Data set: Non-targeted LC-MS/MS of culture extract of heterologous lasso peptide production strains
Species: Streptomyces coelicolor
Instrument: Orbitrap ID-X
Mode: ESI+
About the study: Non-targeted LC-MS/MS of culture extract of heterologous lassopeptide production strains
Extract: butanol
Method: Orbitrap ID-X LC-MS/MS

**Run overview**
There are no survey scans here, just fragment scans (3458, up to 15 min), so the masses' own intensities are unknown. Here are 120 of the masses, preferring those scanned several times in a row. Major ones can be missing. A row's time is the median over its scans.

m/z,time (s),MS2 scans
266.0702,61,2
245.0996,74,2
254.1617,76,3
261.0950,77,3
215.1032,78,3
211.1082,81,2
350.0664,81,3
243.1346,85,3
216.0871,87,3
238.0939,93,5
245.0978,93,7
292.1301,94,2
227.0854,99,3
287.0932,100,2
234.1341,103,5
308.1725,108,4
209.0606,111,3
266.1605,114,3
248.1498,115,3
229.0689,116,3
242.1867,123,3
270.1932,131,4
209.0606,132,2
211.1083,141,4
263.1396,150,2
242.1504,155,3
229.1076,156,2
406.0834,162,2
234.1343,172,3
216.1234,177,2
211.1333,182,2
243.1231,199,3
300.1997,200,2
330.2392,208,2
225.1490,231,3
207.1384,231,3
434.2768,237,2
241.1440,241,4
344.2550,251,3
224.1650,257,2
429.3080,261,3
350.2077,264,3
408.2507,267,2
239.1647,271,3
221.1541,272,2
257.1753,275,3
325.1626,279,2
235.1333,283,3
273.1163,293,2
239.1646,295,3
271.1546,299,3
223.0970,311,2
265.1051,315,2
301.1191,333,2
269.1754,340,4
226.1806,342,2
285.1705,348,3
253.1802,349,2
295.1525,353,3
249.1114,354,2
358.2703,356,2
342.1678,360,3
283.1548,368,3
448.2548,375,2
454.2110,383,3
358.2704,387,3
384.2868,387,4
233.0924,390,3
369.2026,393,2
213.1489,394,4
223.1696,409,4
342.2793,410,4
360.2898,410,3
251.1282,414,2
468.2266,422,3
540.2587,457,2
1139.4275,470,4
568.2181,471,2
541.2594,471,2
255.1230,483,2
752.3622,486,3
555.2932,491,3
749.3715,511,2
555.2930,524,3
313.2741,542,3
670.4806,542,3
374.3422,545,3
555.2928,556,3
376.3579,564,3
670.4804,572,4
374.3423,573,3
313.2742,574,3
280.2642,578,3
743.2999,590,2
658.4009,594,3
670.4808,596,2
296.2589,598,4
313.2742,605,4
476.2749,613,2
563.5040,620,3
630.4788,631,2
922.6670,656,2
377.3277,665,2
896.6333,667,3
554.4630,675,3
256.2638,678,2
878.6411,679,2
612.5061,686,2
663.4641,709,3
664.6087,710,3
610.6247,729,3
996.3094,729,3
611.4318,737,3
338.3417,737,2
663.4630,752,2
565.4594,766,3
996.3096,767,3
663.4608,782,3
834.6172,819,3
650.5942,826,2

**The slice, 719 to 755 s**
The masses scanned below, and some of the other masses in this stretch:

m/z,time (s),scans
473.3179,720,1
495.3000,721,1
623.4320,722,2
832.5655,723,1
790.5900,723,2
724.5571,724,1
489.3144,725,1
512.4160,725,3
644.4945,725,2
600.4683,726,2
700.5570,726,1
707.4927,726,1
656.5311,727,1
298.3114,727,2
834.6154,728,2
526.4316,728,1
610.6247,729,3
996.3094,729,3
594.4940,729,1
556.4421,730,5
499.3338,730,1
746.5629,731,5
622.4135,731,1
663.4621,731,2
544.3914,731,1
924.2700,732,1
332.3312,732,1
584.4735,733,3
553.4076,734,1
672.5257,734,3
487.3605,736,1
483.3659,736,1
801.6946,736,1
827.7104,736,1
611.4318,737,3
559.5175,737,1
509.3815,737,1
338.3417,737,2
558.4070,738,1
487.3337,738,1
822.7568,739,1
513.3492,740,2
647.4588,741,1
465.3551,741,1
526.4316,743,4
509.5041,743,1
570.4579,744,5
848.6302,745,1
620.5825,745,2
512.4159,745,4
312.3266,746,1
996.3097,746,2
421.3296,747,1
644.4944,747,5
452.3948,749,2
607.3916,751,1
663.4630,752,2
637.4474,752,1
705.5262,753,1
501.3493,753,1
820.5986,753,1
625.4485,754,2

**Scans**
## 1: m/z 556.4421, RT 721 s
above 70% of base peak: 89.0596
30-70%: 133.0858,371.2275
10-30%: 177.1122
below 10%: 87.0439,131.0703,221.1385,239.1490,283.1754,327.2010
[M+NH4]+ of C28H58O9; probably Octaethylene glycol monododecyl ether, CCCCCCCCCCCCOCCOCCOCCOCCOCCOCCOCCOCCO or a near isomer. Confidence 0.75. Class: Organooxygen compounds.

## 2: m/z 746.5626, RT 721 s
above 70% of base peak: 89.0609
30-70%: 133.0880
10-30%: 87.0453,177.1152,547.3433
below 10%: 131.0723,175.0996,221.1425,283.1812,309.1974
Tentative composition C37H80NO13+.

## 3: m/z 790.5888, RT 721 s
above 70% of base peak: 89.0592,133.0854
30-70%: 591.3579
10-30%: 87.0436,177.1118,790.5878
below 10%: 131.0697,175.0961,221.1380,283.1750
Likely formula C39H80O14 ([M+NH4]+, ion C39H84NO14+). Confidence 0.77.

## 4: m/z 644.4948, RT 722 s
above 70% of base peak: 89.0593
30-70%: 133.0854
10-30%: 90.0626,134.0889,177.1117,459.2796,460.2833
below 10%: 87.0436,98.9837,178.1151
Likely formula C32H66O11 ([M+NH4]+, ion C32H70NO11+). Confidence 0.88. Class: Organooxygen compounds.
Structure candidates for C32H66O11 [M+NH4]+, most likely first: CCCCCCCCCCCCOCCOCCOCCOCCOCCOCCOCCOCCOCCOCCO, p=37%; CC(C)CC(C)CC(CC(C)C)OCCOCCOCCOCCOCCOCCOCCOCCOCCOCCO, p=6%; CCCCCCCCCCC(C)OCCOCCOCCOCCOCCOCCOCCOCCOCCOCCO (in silico), p=4%; none of these, p=53%

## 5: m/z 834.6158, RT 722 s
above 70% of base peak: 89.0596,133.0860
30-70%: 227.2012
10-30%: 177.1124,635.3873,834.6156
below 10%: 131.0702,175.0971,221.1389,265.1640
Likely formula C41H84O15 ([M+NH4]+, ion C41H88NO15+). Confidence 0.75. Class: Organooxygen compounds. A better scan would help confirm this.
Structure candidates for C41H84O15 [M+NH4]+, most likely first: CCCCCCCCCCCCCOCCOCCOCCOCCOCCOCCOCCOCCOCCOCCOCCOCCOCCOCCO, p=35%; CC(C)CCCCCCCCCCOCCOCCOCCOCCOCCOCCOCCOCCOCCOCCOCCOCCOCCOCCO, p=3%; none of these, p=62%

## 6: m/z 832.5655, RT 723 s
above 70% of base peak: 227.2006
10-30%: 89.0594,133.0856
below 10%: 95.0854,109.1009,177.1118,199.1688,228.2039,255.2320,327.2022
Fragments with one fitting formula: 133.0856 C6H13O3+, 89.0594 C4H9O2+.

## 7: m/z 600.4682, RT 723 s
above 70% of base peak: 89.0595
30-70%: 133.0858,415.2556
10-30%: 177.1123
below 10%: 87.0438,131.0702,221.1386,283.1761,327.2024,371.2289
[M+NH4]+ of C30H62O10; probably Polidocanol, CCCCCCCCCCCCOCCOCCOCCOCCOCCOCCOCCOCCOCCO or a near isomer. Confidence 0.86. Class: Organooxygen compounds.

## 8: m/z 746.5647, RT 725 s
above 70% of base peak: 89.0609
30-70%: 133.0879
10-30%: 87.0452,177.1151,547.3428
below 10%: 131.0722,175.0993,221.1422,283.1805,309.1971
Tentative composition C37H80NO13+.

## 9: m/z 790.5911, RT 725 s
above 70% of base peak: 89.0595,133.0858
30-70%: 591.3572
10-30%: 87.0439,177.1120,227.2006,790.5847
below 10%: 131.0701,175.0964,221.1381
Likely formula C39H80O14 ([M+NH4]+, ion C39H84NO14+). Confidence 0.77. Class: Organooxygen compounds.

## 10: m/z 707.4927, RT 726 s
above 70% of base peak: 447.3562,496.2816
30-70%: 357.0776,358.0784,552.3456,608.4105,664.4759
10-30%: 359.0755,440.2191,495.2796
Tentative composition C35H72NaO12+. This ion alone may not settle the call.

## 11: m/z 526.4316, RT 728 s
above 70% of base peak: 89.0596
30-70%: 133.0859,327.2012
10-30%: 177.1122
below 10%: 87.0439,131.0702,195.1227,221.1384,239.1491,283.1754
Likely formula C27H56O8 ([M+NH4]+, ion C27H60NO8+). Confidence 0.99.
Structure candidates for C27H56O8 [M+NH4]+, most likely first: CCCCCCCCCCCCCOCCOCCOCCOCCOCCOCCOCCO, p=19%; CCCCCCCCCCCC(C)OCCOCCOCCOCCOCCOCCOCCO (in silico), p=10%; none of these, p=71%

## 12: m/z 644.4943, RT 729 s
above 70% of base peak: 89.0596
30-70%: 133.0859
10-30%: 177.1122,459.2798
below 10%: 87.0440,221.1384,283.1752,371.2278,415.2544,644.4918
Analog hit: Polidocanol | CCCCCCCCCCCCOCCOCCOCCOCCOCCOCCOCCOCCOCCO | [M+NH4]+ | delta +44.0262 | +C2H4O. That gives C32H66O11 ([M+NH4]+). The formula is firmer than the structure.

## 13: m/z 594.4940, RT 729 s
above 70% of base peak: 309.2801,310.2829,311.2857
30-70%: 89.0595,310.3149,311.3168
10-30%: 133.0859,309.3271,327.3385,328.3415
Tentative composition C32H68NO8+. A better scan would help confirm this.

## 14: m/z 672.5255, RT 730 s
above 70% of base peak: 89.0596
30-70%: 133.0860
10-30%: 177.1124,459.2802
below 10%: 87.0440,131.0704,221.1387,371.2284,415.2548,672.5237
Likely formula C34H70O11 ([M+NH4]+, ion C34H74NO11+). Confidence 0.93. Class: Organooxygen compounds.
Structure candidates for C34H70O11 [M+NH4]+, most likely first: CCCCCCCCCCCCCCOCCOCCOCCOCCOCCOCCOCCOCCOCCOCCO, p=28%; CCCCCCCCCCCCC(C)OCCOCCOCCOCCOCCOCCOCCOCCOCCOCCO (in silico), p=5%; none of these, p=67%

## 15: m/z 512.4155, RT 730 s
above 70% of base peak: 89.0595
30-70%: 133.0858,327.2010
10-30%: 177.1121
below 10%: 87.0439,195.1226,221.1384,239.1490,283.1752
Likely formula C26H54O8 ([M+NH4]+, ion C26H58NO8+). Confidence 0.96. Class: Organooxygen compounds.

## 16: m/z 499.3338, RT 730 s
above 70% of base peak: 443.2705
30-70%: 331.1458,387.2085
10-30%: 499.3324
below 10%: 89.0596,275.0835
Mass differences fit C4H8 to 443.2705. Tentative composition C31H48O3P+. Confidence 0.59.

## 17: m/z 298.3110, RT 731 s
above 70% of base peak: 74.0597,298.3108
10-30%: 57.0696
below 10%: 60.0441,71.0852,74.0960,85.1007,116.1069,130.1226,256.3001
Likely formula C19H39NO ([M+H]+, ion C19H40NO+). Confidence 0.96.
Structure candidates for C19H39NO [M+H]+, most likely first: N-hexadecyl-N-methylacetamide, CCCCCCCCCCCCCCCCN(C)C(C)=O, p=18%; none of these, p=82%

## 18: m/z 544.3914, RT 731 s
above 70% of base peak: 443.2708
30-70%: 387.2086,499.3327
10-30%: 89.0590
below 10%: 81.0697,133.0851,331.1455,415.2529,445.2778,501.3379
Mass differences fit C2H7N to 499.3327. Fragments with one fitting formula: 89.0590 C4H9O2+.

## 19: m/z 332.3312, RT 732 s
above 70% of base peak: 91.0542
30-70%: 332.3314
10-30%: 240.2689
Benzyl-dimethyl-tetradecylammonium, CCCCCCCCCCCCCC[N+](C)(C)Cc1ccccc1 or a close isomer (C23H42N, [M]+). Confidence 0.97. Class: Benzene and substituted derivatives.

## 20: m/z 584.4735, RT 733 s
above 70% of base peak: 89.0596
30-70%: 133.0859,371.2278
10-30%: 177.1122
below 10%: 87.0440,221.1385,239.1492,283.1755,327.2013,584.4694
Tentatively CCCCCCCCCCCCCCOCCOCCOCCOCCOCCOCCOCCOCCO or a related isomer (C30H62O9, [M+NH4]+). Confidence 0.60. Class: Organooxygen compounds.

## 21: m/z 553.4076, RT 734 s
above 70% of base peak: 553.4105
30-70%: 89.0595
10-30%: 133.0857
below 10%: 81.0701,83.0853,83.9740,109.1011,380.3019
Tentative composition C30H58NaO7+. Confidence 0.69.
Structure candidates for C30H58O7 [M+Na]+, most likely first: CCCCCCCCCCCCCCCCCCCCCCCC(=O)OC1OC(CO)C(O)C(O)C1O, p=46%; none of these, p=54%

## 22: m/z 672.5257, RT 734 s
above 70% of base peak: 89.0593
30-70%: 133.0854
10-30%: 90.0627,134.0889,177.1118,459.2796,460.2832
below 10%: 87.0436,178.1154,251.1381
Likely formula C34H70O11 ([M+NH4]+, ion C34H74NO11+). Confidence 0.90. Class: Organooxygen compounds.
Structure candidates for C34H70O11 [M+NH4]+, most likely first: CCCCCCCCCCCCCCOCCOCCOCCOCCOCCOCCOCCOCCOCCOCCO, p=28%; CCCCCCCCCCCCC(C)OCCOCCOCCOCCOCCOCCOCCOCCOCCOCCO (in silico), p=5%; none of these, p=67%

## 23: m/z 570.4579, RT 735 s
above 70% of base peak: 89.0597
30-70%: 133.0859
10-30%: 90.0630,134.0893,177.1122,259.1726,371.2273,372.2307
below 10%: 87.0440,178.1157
Likely formula C29H60O9 ([M+NH4]+, ion C29H64NO9+). Confidence 0.95. Class: Organooxygen compounds.
Structure candidates for C29H60O9 [M+NH4]+, most likely first: CCCCCCCCCCCC(C)OCCOCCOCCOCCOCCOCCOCCOCCO, p=26%; CCCCCCCCCCCCCOCCOCCOCCOCCOCCOCCOCCOCCO, p=14%; CCCCCCCCCCC(CC)OCCOCCOCCOCCOCCOCCOCCOCCO (in silico), p=4%; CCCCCCC(CCCCCC)OCCOCCOCCOCCOCCOCCOCCOCCO (in silico), p=3%; none of these, p=53%

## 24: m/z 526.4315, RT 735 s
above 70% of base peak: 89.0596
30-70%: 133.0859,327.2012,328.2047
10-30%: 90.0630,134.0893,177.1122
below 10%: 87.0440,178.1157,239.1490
Likely formula C27H56O8 ([M+NH4]+, ion C27H60NO8+). Confidence 0.92.
Structure candidates for C27H56O8 [M+NH4]+, most likely first: CCCCCCCCCCCCCOCCOCCOCCOCCOCCOCCOCCO, p=18%; CCCCCCCCCCCC(C)OCCOCCOCCOCCOCCOCCOCCO (in silico), p=6%; none of these, p=76%

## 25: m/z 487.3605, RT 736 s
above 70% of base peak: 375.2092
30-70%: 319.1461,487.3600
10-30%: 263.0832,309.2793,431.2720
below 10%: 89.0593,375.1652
The ion is C25H52NaO7+. This ion alone may not settle the call. Some main peaks are unassigned, so the spectrum may be mixed.

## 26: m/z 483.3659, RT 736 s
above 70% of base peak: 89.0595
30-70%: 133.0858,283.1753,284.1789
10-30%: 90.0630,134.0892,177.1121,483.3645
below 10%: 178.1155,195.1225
Tentative composition C26H52NaO6+. Confidence 0.53.

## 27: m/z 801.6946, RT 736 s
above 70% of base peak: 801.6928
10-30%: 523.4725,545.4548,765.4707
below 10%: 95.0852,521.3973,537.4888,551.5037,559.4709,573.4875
The ion is C49H94NaO6+. Confidence 0.99.

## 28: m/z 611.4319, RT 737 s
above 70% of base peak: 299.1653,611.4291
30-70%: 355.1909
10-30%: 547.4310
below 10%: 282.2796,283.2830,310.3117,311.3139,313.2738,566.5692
Likely formula C33H64O6S ([M+Na]+, ion C33H64NaO6S+). Confidence 0.73.

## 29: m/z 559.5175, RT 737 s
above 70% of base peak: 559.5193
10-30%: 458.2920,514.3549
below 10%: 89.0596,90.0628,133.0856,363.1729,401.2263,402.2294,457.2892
The ion is C34H68N2NaO2+. This ion alone may not settle the call.

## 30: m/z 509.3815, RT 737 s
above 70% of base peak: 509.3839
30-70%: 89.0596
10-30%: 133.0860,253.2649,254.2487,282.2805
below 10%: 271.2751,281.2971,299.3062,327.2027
Fragments with one fitting formula: 133.0860 C6H13O3+, 89.0596 C4H9O2+.

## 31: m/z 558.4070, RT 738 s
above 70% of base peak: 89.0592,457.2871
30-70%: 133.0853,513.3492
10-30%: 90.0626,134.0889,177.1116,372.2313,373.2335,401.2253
Mass differences fit C2H7N to 513.3492. Fragments with one fitting formula: 89.0592 C4H9O2+.

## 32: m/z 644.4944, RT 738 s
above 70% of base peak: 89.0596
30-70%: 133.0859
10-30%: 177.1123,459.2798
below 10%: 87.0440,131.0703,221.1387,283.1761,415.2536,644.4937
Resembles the [M+NH4]+ spectrum of Polidocanol (CCCCCCCCCCCCOCCOCCOCCOCCOCCOCCOCCOCCOCCO, m/z 600.4681); the precursor differs by +C2H4O. Formula C32H66O11, [M+NH4]+. Treat the relationship as a lead only.

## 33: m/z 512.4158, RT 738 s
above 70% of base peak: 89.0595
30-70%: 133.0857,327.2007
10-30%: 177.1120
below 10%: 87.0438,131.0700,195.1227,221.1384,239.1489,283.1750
Likely formula C26H54O8 ([M+NH4]+, ion C26H58NO8+). Confidence 0.96. Class: Organooxygen compounds.

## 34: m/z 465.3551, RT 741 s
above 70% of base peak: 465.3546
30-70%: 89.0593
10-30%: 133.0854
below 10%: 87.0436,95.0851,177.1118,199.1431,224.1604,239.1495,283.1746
Fragments with one fitting formula: 95.0851 C7H11+, 89.0593 C4H9O2+, 87.0436 C4H7O2+. Ranked ion formulas (unconfirmed): C23H49N2O7+, score 0.15.

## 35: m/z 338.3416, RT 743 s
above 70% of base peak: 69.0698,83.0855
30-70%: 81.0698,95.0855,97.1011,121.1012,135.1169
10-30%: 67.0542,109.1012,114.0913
FA 22:1 amide, C22H43NO, [M+H]+ (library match).

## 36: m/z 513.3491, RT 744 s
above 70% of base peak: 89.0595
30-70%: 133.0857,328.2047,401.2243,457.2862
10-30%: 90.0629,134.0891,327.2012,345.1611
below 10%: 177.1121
Mass differences fit C4H8 to 457.2862. Fragments with one fitting formula: 133.0857 C6H13O3+, 89.0595 C4H9O2+.

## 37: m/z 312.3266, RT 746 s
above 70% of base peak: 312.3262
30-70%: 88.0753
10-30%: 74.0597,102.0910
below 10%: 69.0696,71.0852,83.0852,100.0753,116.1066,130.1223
Tentatively Icosanamide, CCCCCCCCCCCCCCCCCCCC(N)=O or a related isomer (C20H41NO, [M+H]+). Confidence 0.52. Class: Fatty Acyls.
Structure candidates for C20H41NO [M+H]+, most likely first: Icosanamide, CCCCCCCCCCCCCCCCCCCC(N)=O, p=35%; none of these, p=65%

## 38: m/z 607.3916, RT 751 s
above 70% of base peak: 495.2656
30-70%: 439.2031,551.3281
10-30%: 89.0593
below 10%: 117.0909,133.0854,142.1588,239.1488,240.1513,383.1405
Mass differences fit C4H8 to 551.3281. Tentative composition C38H56O4P+. Confidence 0.72.
Structure candidates for C38H55O4P [M+H]+, most likely first: CC(C)(C)c1ccc(OP(=O)(Oc2ccc(C(C)(C)C)cc2C(C)(C)C)Oc2ccc(C(C)(C)C)cc2C(C)(C)C)cc1 (in silico), p=12%; (2-tert-butylphenyl) bis(2,4-ditert-butylphenyl) phosphate, CC(C)(C)c1ccc(OP(=O)(Oc2ccccc2C(C)(C)C)Oc2ccc(C(C)(C)C)cc2C(C)(C)C)c(C(C)(C)C)c1, p=4%; CC(C)(C)CC(C)(C)c1ccc(OP(=O)(Oc2ccc(C(C)(C)C)cc2)Oc2ccc(C(C)(C)CC(C)(C)C)cc2)cc1 (in silico), p=3%; none of these, p=81%

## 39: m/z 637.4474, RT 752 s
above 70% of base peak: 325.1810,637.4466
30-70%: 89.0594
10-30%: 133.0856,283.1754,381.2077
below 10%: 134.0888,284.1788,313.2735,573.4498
Tentative composition C40H61O6+. Confidence 0.81.

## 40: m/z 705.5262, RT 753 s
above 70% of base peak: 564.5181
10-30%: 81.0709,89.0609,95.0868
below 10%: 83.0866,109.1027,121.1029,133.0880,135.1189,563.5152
Tentative composition C38H75NO8P+. What was isolated is the M+1 isotope of that ion.

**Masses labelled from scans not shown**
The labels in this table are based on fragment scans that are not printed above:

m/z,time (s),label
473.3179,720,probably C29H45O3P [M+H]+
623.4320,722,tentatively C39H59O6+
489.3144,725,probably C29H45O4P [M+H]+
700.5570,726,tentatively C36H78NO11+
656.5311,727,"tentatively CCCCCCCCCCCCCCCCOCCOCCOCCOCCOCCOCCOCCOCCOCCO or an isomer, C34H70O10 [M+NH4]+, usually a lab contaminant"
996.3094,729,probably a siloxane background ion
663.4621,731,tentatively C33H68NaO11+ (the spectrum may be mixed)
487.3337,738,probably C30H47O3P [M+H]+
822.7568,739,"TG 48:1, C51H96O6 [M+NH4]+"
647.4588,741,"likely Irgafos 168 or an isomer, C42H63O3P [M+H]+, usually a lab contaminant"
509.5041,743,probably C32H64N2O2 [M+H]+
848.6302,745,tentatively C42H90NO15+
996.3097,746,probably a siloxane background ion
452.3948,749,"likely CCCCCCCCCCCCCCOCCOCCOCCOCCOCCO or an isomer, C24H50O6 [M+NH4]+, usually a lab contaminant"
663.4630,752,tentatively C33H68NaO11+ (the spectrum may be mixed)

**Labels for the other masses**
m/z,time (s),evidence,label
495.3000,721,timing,probably [M+Na]+ of the molecule that gives 473.3179 (C29H45O3P)
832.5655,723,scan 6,unassigned
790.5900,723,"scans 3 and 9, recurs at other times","probably C39H80O14 [M+NH4]+ (perhaps background, or a peak's tail)"
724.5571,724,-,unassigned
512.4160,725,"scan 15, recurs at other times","probably C26H54O8 [M+NH4]+ (perhaps background, or a peak's tail)"
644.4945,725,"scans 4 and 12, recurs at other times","probably C32H66O11 [M+NH4]+ (perhaps background, or a peak's tail)"
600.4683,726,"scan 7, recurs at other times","likely Polidocanol or an isomer, C30H62O10 [M+NH4]+, usually a lab contaminant (perhaps background, or a peak's tail)"
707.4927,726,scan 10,tentatively C35H72NaO12+
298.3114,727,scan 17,probably C19H39NO [M+H]+
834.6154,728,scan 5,probably C41H84O15 [M+NH4]+
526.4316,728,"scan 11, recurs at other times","probably C27H56O8 [M+NH4]+ (perhaps background, or a peak's tail)"
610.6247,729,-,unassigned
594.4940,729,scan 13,tentatively C32H68NO8+
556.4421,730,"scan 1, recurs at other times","likely Octaethylene glycol monododecyl ether or an isomer, C28H58O9 [M+NH4]+, usually a lab contaminant (perhaps background, or a peak's tail)"
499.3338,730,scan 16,tentatively C31H48O3P+
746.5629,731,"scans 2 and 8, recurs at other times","tentatively C37H80NO13+ (perhaps background, or a peak's tail)"
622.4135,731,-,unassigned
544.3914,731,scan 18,unassigned
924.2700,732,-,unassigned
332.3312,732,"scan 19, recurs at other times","Benzyl-dimethyl-tetradecylammonium or an isomer, C23H42N [M]+, usually a lab contaminant (perhaps background, or a peak's tail)"
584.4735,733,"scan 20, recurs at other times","tentatively CCCCCCCCCCCCCCOCCOCCOCCOCCOCCOCCOCCOCCO or an isomer, C30H62O9 [M+NH4]+, usually a lab contaminant (perhaps background, or a peak's tail)"
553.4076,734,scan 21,tentatively C30H58NaO7+
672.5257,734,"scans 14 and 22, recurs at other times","probably C34H70O11 [M+NH4]+ (perhaps background, or a peak's tail)"
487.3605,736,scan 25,probably C25H52NaO7+ (the spectrum may be mixed)
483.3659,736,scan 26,tentatively C26H52NaO6+
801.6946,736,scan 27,C49H94NaO6+
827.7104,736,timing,probably [M+Na]+ of the molecule that gives 822.7568 (TG 48:1)
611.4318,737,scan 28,probably C33H64O6S [M+Na]+
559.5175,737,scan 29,probably C34H68N2NaO2+
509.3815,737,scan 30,unassigned
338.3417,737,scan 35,"putatively FA 22:1 amide, C22H43NO [M+H]+, usually a lab contaminant"
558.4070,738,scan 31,unassigned
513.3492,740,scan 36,unassigned
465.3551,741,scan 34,unassigned
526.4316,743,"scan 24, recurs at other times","probably C27H56O8 [M+NH4]+ (perhaps background, or a peak's tail)"
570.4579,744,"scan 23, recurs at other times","probably C29H60O9 [M+NH4]+ (perhaps background, or a peak's tail)"
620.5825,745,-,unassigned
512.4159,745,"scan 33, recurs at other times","probably C26H54O8 [M+NH4]+ (perhaps background, or a peak's tail)"
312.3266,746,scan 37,"tentatively Icosanamide or an isomer, C20H41NO [M+H]+"
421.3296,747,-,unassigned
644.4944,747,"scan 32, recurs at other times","probably C32H66O11 [M+NH4]+ (perhaps background, or a peak's tail)"
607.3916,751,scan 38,tentatively C38H56O4P+
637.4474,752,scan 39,tentatively C40H61O6+
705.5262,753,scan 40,perhaps an isotope peak of C38H75NO8P+
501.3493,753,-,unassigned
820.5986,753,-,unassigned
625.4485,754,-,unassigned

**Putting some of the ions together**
- At 720 s, 2 masses probably come from one molecule, C29H45O3P: 473.3179 [M+H]+ and 495.3000 [M+Na]+.
- At 739 s, 2 masses probably come from one molecule, TG 48:1 (C51H96O6): 822.7568 [M+NH4]+ and 827.7104 [M+Na]+.